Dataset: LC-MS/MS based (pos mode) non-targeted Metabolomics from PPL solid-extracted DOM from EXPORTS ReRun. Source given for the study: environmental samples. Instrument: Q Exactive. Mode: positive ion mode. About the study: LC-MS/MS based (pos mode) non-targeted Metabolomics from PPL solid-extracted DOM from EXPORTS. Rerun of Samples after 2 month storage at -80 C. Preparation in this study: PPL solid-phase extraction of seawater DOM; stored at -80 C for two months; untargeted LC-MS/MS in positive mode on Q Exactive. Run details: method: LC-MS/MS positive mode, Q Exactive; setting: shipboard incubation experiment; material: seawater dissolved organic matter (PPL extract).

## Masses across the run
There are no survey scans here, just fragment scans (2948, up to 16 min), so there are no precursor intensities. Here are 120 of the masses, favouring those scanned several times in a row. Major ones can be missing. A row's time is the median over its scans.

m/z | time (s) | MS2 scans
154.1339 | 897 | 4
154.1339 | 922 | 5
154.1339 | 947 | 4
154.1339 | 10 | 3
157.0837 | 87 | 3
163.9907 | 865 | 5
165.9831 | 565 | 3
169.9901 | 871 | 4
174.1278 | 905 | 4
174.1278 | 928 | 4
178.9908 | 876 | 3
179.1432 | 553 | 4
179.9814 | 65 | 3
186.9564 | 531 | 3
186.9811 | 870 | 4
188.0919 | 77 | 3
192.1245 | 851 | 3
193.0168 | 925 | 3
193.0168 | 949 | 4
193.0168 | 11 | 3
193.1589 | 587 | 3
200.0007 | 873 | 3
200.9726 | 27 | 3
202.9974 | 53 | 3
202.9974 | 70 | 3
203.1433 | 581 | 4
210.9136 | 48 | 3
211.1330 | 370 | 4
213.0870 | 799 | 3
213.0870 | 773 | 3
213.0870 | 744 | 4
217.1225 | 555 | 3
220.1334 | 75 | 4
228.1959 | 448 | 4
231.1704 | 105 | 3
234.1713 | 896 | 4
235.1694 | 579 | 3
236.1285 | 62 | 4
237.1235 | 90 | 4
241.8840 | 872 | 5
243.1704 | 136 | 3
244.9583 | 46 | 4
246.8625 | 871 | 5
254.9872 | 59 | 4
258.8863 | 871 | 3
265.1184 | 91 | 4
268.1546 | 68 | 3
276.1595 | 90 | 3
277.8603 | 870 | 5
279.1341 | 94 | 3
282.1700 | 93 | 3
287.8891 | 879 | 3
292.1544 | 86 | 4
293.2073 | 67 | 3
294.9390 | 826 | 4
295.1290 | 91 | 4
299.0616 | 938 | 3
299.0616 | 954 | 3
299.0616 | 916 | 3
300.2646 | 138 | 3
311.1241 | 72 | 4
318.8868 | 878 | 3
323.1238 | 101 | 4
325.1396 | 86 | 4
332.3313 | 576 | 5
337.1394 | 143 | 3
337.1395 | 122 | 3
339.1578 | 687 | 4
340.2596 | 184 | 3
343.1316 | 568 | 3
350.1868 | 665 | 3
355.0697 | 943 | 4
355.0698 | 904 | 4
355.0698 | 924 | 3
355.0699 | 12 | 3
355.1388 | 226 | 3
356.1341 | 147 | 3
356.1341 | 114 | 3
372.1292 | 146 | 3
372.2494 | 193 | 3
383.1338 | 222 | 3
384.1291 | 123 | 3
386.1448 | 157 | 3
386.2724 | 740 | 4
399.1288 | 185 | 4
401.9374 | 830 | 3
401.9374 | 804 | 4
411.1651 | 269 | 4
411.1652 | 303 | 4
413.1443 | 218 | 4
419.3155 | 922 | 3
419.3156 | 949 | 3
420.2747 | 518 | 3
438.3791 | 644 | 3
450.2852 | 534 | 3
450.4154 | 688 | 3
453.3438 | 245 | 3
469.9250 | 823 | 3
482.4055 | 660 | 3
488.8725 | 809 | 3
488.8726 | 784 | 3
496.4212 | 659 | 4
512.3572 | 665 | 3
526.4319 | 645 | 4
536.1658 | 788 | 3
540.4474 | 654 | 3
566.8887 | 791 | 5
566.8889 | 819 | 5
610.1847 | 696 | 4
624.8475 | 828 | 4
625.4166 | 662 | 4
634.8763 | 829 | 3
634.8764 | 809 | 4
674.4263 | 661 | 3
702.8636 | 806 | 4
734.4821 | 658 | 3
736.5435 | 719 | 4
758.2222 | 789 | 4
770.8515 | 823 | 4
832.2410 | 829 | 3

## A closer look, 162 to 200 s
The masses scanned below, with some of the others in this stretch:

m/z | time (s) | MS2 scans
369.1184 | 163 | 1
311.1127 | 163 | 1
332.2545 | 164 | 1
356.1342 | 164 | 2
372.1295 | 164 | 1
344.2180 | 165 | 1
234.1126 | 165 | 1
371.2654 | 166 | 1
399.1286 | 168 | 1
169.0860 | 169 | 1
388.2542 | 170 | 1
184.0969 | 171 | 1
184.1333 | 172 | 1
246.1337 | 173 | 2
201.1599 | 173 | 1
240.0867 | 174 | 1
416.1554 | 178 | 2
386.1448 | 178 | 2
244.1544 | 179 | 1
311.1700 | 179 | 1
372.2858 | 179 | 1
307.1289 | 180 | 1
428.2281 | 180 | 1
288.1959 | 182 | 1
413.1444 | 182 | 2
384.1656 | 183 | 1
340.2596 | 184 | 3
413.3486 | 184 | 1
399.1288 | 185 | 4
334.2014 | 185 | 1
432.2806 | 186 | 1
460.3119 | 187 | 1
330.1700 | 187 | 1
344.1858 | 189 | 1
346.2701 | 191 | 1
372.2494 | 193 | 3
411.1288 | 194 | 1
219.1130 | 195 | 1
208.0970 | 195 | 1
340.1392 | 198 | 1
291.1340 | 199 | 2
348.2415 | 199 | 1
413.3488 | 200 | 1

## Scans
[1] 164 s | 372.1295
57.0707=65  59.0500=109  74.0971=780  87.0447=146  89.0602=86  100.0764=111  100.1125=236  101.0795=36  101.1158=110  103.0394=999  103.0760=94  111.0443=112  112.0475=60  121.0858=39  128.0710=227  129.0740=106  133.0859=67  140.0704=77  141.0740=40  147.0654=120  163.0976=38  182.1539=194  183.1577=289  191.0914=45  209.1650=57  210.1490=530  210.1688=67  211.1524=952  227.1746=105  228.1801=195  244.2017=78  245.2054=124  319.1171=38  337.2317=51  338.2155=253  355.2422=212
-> Composition C16H22NO9+; not identified further. Estimated probability 0.91.
Peak assignments: 57.0707 C4H9+; 59.0500 C3H7O+; 87.0447 C4H7O2+; 89.0602 C4H9O2+; 103.0394 C4H7O3+; 103.0760 C5H11O2+; 111.0443 C6H7O2+; 133.0859 C6H13O3+; 147.0654 C6H11O4+; 191.0914 C8H15O5+; 210.1490 C12H20NO2+

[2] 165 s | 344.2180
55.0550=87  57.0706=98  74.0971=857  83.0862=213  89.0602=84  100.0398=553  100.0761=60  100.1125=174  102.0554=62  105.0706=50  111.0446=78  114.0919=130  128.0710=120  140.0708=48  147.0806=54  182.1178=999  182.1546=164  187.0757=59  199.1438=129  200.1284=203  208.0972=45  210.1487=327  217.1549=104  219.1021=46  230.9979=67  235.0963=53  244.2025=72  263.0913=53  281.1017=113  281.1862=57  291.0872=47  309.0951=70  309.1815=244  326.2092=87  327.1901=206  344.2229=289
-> Ion C16H30N3O5+, likely [M+H]+ of C16H29N3O5; structure open. Estimated probability 0.91.
Peak assignments: 55.0550 C4H7+; 57.0706 C4H9+; 74.0971 C4H12N+; 83.0862 C6H11+; 89.0602 C4H9O2+; 100.0398 C4H6NO2+; 100.0761 C5H10NO+; 100.1125 C6H14N+; 102.0554 C4H8NO2+; 105.0706 C8H9+; 111.0446 C6H7O2+; 114.0919 C6H12NO+; 128.0710 C6H10NO2+; 140.0708 C7H10NO2+; 147.0806 C10H11O+; 182.1178 C10H16NO2+; 182.1546 C11H20NO+; 187.0757 C12H11O2+; 199.1438 C10H19N2O2+; 200.1284 C10H18NO3+; 210.1487 C12H20NO2+; 217.1549 C10H21N2O3+; 219.1021 C13H15O3+; 244.2025 C12H26N3O2+; 281.1862 C15H25N2O3+ (loss of CH5NO2); 309.1815 C16H25N2O4+ (loss of H2O + NH3); 326.2092 C16H28N3O4+ (loss of H2O); 344.2229 precursor

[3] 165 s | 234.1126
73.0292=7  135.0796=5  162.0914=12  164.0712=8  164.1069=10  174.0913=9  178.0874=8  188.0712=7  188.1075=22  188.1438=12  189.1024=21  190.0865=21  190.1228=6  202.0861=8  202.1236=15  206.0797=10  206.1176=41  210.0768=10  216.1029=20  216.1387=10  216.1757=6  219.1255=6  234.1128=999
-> Composition C13H16NO3+; not identified further. Estimated probability 1.00.
Peak assignments: 73.0292 C3H5O2+; 162.0914 C10H12NO+ (loss of C3H4O2); 164.0712 C9H10NO2+ (loss of C4H6O); 164.1069 C10H14NO+ (loss of C3H2O2); 174.0913 C11H12NO+ (loss of C2H4O2); 178.0874 C10H12NO2+ (loss of C3H4O); 188.0712 C11H10NO2+ (loss of C2H6O); 188.1075 C12H14NO+ (loss of CH2O2); 190.0865 C11H12NO2+ (loss of C2H4O); 190.1228 C12H16NO+ (loss of CO2); 202.0861 C12H12NO2+ (loss of CH4O); 206.1176 C12H16NO2+ (loss of CO); 216.1029 C13H14NO2+ (loss of H2O); 234.1128 precursor

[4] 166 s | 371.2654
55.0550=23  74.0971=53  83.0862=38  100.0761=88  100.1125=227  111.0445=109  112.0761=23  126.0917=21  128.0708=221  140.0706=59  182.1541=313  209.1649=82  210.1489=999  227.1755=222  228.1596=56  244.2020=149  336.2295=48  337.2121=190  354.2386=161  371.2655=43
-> Composition C18H35N4O4+; not identified further. Estimated probability 1.00.
Peak assignments: 74.0971 C4H12N+; 100.0761 C5H10NO+; 100.1125 C6H14N+; 111.0445 C6H7O2+; 128.0708 C6H10NO2+; 140.0706 C7H10NO2+; 182.1541 C11H20NO+; 209.1649 C12H21N2O+; 210.1489 C12H20NO2+; 227.1755 C12H23N2O2+; 228.1596 C12H22NO3+; 244.2020 C12H26N3O2+; 336.2295 C18H30N3O3+ (loss of H2O + NH3); 371.2655 precursor

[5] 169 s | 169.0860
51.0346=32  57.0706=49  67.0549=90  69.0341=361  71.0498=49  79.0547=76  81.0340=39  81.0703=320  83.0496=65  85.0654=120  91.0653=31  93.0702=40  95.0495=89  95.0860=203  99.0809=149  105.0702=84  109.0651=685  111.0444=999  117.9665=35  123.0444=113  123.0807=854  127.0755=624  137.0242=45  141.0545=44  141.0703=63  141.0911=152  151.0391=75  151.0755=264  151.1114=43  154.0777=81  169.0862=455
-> Composition C9H13O3+; not identified further. Estimated probability 1.00.
Possible structures for C9H12O3 [M+H]+ (probability): 3-methyl-2-(3-oxobutyl)-2H-furan-5-one, CC(=O)CCC1OC(=O)C=C1C (0.18); Epoxyoxophorone, CC1(C)CC(=O)C2OC2(C)C1=O (0.04); 2-(3-oxobutyl)cyclopentane-1,3-dione, CC(=O)CCC1C(=O)CCC1=O (0.03); CC(=O)CCC1=C(C)COC1=O (in silico) (0.03); something else (0.72)
Peak assignments: 57.0706 C4H9+; 67.0549 C5H7+; 69.0341 C4H5O+; 71.0498 C4H7O+ (loss of C5H6O2); 79.0547 C6H7+ (loss of C3H6O3); 81.0703 C6H9+ (loss of C3H4O3); 83.0496 C5H7O+ (loss of C4H6O2); 85.0654 C5H9O+ (loss of C4H4O2); 95.0495 C6H7O+ (loss of C3H6O2); 95.0860 C7H11+ (loss of C2H2O3); 99.0809 C6H11O+ (loss of C3H2O2); 105.0702 C8H9+ (loss of CH2O2 + H2O); 109.0651 C7H9O+ (loss of C2H4O2); 111.0444 C6H7O2+ (loss of C3H6O); 123.0444 C7H7O2+ (loss of C2H6O); 123.0807 C8H11O+ (loss of CH2O2); 127.0755 C7H11O2+ (loss of C2H2O); 141.0545 C7H9O3+ (loss of C2H4); 141.0911 C8H13O2+ (loss of CO); 151.0755 C9H11O2+ (loss of H2O); 169.0862 precursor

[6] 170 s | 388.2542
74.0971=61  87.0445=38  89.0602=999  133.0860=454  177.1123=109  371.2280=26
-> Octaethylene glycol, OCCOCCOCCOCCOCCOCCOCCOCCO; C16H34O9, [M+NH4]+. No standard was run. Estimated probability 0.91. Likely class: Organooxygen compounds.
Possible structures for C16H34O9 [M+NH4]+ (probability): Octaethylene glycol, OCCOCCOCCOCCOCCOCCOCCOCCO (0.91); something else (0.09)
Peak assignments: 89.0602 C4H9O2+ from *CCOCCO; 133.0860 C6H13O3+ from *CCOCCOCCO; 177.1123 C8H17O4+ from *CCOCCOCCOCCO

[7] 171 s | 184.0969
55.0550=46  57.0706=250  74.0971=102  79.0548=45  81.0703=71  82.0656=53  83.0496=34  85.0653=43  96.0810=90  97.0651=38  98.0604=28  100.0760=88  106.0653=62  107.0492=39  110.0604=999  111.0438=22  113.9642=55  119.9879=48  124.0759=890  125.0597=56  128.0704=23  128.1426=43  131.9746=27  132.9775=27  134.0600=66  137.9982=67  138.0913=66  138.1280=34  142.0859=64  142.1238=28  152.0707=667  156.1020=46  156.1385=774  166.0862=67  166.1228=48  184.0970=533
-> Ion C9H14NO3+, likely [M+H]+ of C9H13NO3; structure open. Estimated probability 0.78.
Peak assignments: 55.0550 C4H7+; 57.0706 C4H9+; 79.0548 C6H7+; 81.0703 C6H9+; 82.0656 C5H8N+; 85.0653 C5H9O+ (loss of C4H5NO2); 96.0810 C6H10N+ (loss of C3H4O3); 100.0760 C5H10NO+ (loss of C4H4O2); 106.0653 C7H8N+ (loss of C2H6O3); 110.0604 C6H8NO+ (loss of C3H6O2); 124.0759 C7H10NO+ (loss of C2H4O2); 125.0597 C7H9O2+ (loss of C2H5NO); 134.0600 C8H8NO+; 138.0913 C8H12NO+ (loss of CH2O2); 142.0859 C7H12NO2+ (loss of C2H2O); 152.0707 C8H10NO2+ (loss of CH4O); 156.1020 C8H14NO2+ (loss of CO); 166.0862 C9H12NO2+ (loss of H2O); 184.0970 precursor

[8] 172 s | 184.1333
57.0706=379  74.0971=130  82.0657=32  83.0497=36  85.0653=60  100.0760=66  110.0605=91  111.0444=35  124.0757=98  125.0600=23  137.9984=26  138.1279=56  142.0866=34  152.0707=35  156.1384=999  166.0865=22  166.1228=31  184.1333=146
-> Composition C10H18NO2+; not identified further. Estimated probability 1.00.
Peak assignments: 57.0706 C4H9+; 74.0971 C4H12N+; 85.0653 C5H9O+ (loss of C5H9NO); 100.0760 C5H10NO+ (loss of C5H8O); 110.0605 C6H8NO+ (loss of C4H10O); 124.0757 C7H10NO+ (loss of C3H8O); 138.1279 C9H16N+ (loss of CH2O2); 156.1384 C9H18NO+ (loss of CO); 184.1333 precursor

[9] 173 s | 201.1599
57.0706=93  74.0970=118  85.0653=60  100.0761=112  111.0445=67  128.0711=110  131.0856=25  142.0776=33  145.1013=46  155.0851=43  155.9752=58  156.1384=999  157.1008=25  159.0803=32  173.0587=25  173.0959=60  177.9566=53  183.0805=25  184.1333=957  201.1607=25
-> Ion C10H21N2O2+, likely [M+H]+ of C10H20N2O2; structure open. Estimated probability 0.98.
Possible structures for C10H20N2O2 [M+H]+ (probability): N'-butylhexanediamide, CCCCNC(=O)CCCCC(N)=O (0.27); something else (0.73)
Peak assignments: 57.0706 C4H9+; 74.0970 C4H12N+; 85.0653 C5H9O+; 100.0761 C5H10NO+; 128.0711 C6H10NO2+ (loss of C4H11N); 156.1384 C9H18NO+ (loss of CH3NO); 184.1333 C10H18NO2+ (loss of NH3); 201.1607 precursor

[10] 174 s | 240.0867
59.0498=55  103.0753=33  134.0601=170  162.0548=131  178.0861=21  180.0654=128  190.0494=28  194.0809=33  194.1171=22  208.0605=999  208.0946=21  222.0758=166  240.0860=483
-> Ion C11H14NO5+, likely [M+H]+ of C11H13NO5; structure open. Estimated probability 0.96.
Peak assignments: 59.0498 C3H7O+; 134.0601 C8H8NO+; 162.0548 C9H8NO2+ (loss of C2H6O3); 180.0654 C9H10NO3+ (loss of C2H4O2); 208.0605 C10H10NO4+ (loss of CH4O); 222.0758 C11H12NO4+ (loss of H2O); 240.0860 precursor

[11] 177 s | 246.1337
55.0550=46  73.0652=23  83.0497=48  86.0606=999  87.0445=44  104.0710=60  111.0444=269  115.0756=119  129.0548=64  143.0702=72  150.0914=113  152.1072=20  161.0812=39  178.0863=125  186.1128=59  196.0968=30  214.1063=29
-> Ion C11H20NO5+, likely [M+H]+ of C11H19NO5; structure open. Estimated probability 0.99.
Possible structures for C11H19NO5 [M+H]+ (probability): O=C(O)CCCCCC(=O)NCCCC(=O)O (in silico) (0.20); something else (0.80)
Peak assignments: 55.0550 C4H7+; 83.0497 C5H7O+; 86.0606 C4H8NO+; 87.0445 C4H7O2+; 104.0710 C4H10NO2+; 111.0444 C6H7O2+; 115.0756 C6H11O2+; 129.0548 C6H9O3+; 143.0702 C7H11O3+; 150.0914 C9H12NO+; 178.0863 C10H12NO2+; 186.1128 C9H16NO3+ (loss of C2H4O2)

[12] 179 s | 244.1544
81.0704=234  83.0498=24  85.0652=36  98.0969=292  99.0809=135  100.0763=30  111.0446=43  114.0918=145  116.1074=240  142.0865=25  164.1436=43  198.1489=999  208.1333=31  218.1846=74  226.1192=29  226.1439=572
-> Composition C12H22NO4+; not identified further. Estimated probability 1.00.
Peak assignments: 81.0704 C6H9+; 98.0969 C6H12N+; 99.0809 C6H11O+; 111.0446 C6H7O2+; 114.0918 C6H12NO+; 116.1074 C6H14NO+; 164.1436 C11H18N+ (loss of CH4O4); 198.1489 C11H20NO2+ (loss of CH2O2); 226.1439 C12H20NO3+ (loss of H2O)

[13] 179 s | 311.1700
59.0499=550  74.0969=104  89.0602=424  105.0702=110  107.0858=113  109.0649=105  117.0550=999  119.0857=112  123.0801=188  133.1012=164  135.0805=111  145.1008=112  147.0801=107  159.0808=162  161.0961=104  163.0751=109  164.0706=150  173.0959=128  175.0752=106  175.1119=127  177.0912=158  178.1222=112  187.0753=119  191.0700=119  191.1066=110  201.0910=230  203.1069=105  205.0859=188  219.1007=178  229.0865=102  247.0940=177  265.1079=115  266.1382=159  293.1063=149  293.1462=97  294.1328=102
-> Ion C13H27O8+, likely [M+H]+ of C13H26O8; structure open. Estimated probability 0.92.
Possible structures for C13H26O8 [M+H]+ (probability): COC(=O)COCCOCCOCCOCCOCCO (0.15); something else (0.85)
Peak assignments: 59.0499 C3H7O+; 89.0602 C4H9O2+; 105.0702 C8H9+; 107.0858 C8H11+; 109.0649 C7H9O+; 117.0550 C5H9O3+; 119.0857 C9H11+; 123.0801 C8H11O+; 133.1012 C10H13+; 135.0805 C9H11O+; 145.1008 C11H13+; 147.0801 C10H11O+; 159.0808 C11H11O+; 161.0961 C11H13O+; 163.0751 C10H11O2+; 175.1119 C12H15O+; 177.0912 C11H13O2+; 191.1066 C12H15O2+

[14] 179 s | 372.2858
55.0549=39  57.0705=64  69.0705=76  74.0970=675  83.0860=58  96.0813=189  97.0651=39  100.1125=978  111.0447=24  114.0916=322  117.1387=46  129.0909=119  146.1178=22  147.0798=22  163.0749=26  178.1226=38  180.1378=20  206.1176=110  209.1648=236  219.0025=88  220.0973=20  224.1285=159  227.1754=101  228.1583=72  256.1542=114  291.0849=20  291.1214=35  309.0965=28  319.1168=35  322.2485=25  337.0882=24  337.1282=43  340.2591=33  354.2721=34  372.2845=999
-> Tentative formulas, best first: C19H38N3O4+ 0.65. Top candidate: [M+H]+ of C19H37N3O4. Under C19H38N3O4+: assigned product ions: 256.1542 C13H22NO4+, 227.1754 C12H23N2O2+, 209.1648 C12H21N2O+, 129.0909 C7H13O2+, 117.1387 C6H17N2+, 114.0916 C6H12NO+, 100.1125 C6H14N+, 97.0651 C6H9O+, 96.0813 C6H10N+, 83.0860 C6H11+, 74.0970 C4H12N+, 69.0705 C5H9+, 57.0705 C4H9+, 55.0549 C4H7+.

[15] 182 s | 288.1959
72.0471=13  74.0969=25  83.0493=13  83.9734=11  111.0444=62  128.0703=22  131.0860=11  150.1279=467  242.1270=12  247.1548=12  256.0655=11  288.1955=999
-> Composition C18H26NO2+; not identified further. Estimated probability 0.99.
Peak assignments: 74.0969 C4H12N+; 111.0444 C6H7O2+; 128.0703 C6H10NO2+; 150.1279 C10H16N+; 288.1955 precursor

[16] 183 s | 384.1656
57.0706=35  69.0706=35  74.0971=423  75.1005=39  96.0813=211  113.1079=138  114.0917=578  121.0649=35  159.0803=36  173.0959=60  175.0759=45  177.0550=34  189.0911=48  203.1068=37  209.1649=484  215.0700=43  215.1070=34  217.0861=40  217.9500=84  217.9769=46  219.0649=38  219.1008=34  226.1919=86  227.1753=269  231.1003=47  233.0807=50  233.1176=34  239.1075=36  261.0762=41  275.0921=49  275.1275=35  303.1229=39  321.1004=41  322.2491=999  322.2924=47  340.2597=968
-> Composition C18H26NO8+; not identified further. This scan alone may not settle the call. Some main peaks are unassigned, so the spectrum may be mixed.

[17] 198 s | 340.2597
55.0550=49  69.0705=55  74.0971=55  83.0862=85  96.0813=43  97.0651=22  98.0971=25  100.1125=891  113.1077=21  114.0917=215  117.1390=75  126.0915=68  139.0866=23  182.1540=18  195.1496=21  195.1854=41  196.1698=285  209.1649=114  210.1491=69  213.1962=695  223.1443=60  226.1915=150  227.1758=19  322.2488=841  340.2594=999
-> Ion C18H34N3O3+, likely [M+H]+ of C18H33N3O3; structure open. Estimated probability 0.91.
Possible structures for C18H33N3O3 [M+H]+ (probability): O=C1CCCCCNC(=O)CCCCC(=O)NCCCCCCN1 (in silico) (0.17); O=C1CCCCCNC(=O)CCCCCNC(=O)CCCCCN1 (0.12); something else (0.71)
Peak assignments: 55.0550 C4H7+; 69.0705 C5H9+; 74.0971 C4H12N+; 83.0862 C6H11+; 96.0813 C6H10N+; 100.1125 C6H14N+; 114.0917 C6H12NO+; 117.1390 C6H17N2+; 126.0915 C7H12NO+; 195.1854 C12H23N2+; 196.1698 C12H22NO+; 209.1649 C12H21N2O+; 210.1491 C12H20NO2+; 213.1962 C12H25N2O+; 223.1443 C12H19N2O2+; 226.1915 C12H24N3O+; 340.2594 precursor

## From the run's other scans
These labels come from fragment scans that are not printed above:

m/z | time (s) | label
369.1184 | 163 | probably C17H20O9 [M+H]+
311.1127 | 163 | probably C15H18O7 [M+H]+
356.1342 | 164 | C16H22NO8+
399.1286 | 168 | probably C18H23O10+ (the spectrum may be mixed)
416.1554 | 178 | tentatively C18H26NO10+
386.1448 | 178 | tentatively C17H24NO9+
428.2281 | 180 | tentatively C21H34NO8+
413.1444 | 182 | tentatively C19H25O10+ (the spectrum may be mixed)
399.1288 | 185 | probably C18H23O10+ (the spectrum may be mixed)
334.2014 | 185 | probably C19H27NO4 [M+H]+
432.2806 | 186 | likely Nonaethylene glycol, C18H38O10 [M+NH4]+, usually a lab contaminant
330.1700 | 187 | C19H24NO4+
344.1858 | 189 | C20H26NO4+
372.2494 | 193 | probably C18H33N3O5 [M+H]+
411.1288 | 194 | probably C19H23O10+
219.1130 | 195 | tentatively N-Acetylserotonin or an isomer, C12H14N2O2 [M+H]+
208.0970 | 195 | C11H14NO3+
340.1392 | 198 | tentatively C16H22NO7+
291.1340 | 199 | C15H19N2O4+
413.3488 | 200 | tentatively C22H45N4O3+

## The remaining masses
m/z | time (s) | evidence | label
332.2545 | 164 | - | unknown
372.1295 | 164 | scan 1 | C16H22NO9+
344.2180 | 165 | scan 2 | probably C16H29N3O5 [M+H]+
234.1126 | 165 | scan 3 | C13H16NO3+
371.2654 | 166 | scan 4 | C18H35N4O4+
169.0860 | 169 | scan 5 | C9H13O3+
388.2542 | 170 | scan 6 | Octaethylene glycol, C16H34O9 [M+NH4]+, usually a lab contaminant
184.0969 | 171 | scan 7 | probably C9H13NO3 [M+H]+
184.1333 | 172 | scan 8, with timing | probably [M+H-NH3]+ of the molecule that gives 201.1599 (C10H20N2O2)
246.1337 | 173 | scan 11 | probably C11H19NO5 [M+H]+
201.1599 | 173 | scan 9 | probably C10H20N2O2 [M+H]+
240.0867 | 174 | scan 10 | probably C11H13NO5 [M+H]+
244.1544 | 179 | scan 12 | C12H22NO4+
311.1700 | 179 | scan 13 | probably C13H26O8 [M+H]+
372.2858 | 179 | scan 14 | unknown
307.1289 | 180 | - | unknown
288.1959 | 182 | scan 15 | C18H26NO2+
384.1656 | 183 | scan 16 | probably C18H26NO8+ (the spectrum may be mixed)
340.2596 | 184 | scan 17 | probably C18H33N3O3 [M+H]+
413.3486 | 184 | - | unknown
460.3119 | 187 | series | probably an ethoxylated polymer, one of a series with steps of C2H4O
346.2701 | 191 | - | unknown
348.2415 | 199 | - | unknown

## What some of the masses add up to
- At 173 s, 2 masses probably come from one molecule, C10H20N2O2: 201.1599 [M+H]+ and 184.1333 [M+H-NH3]+.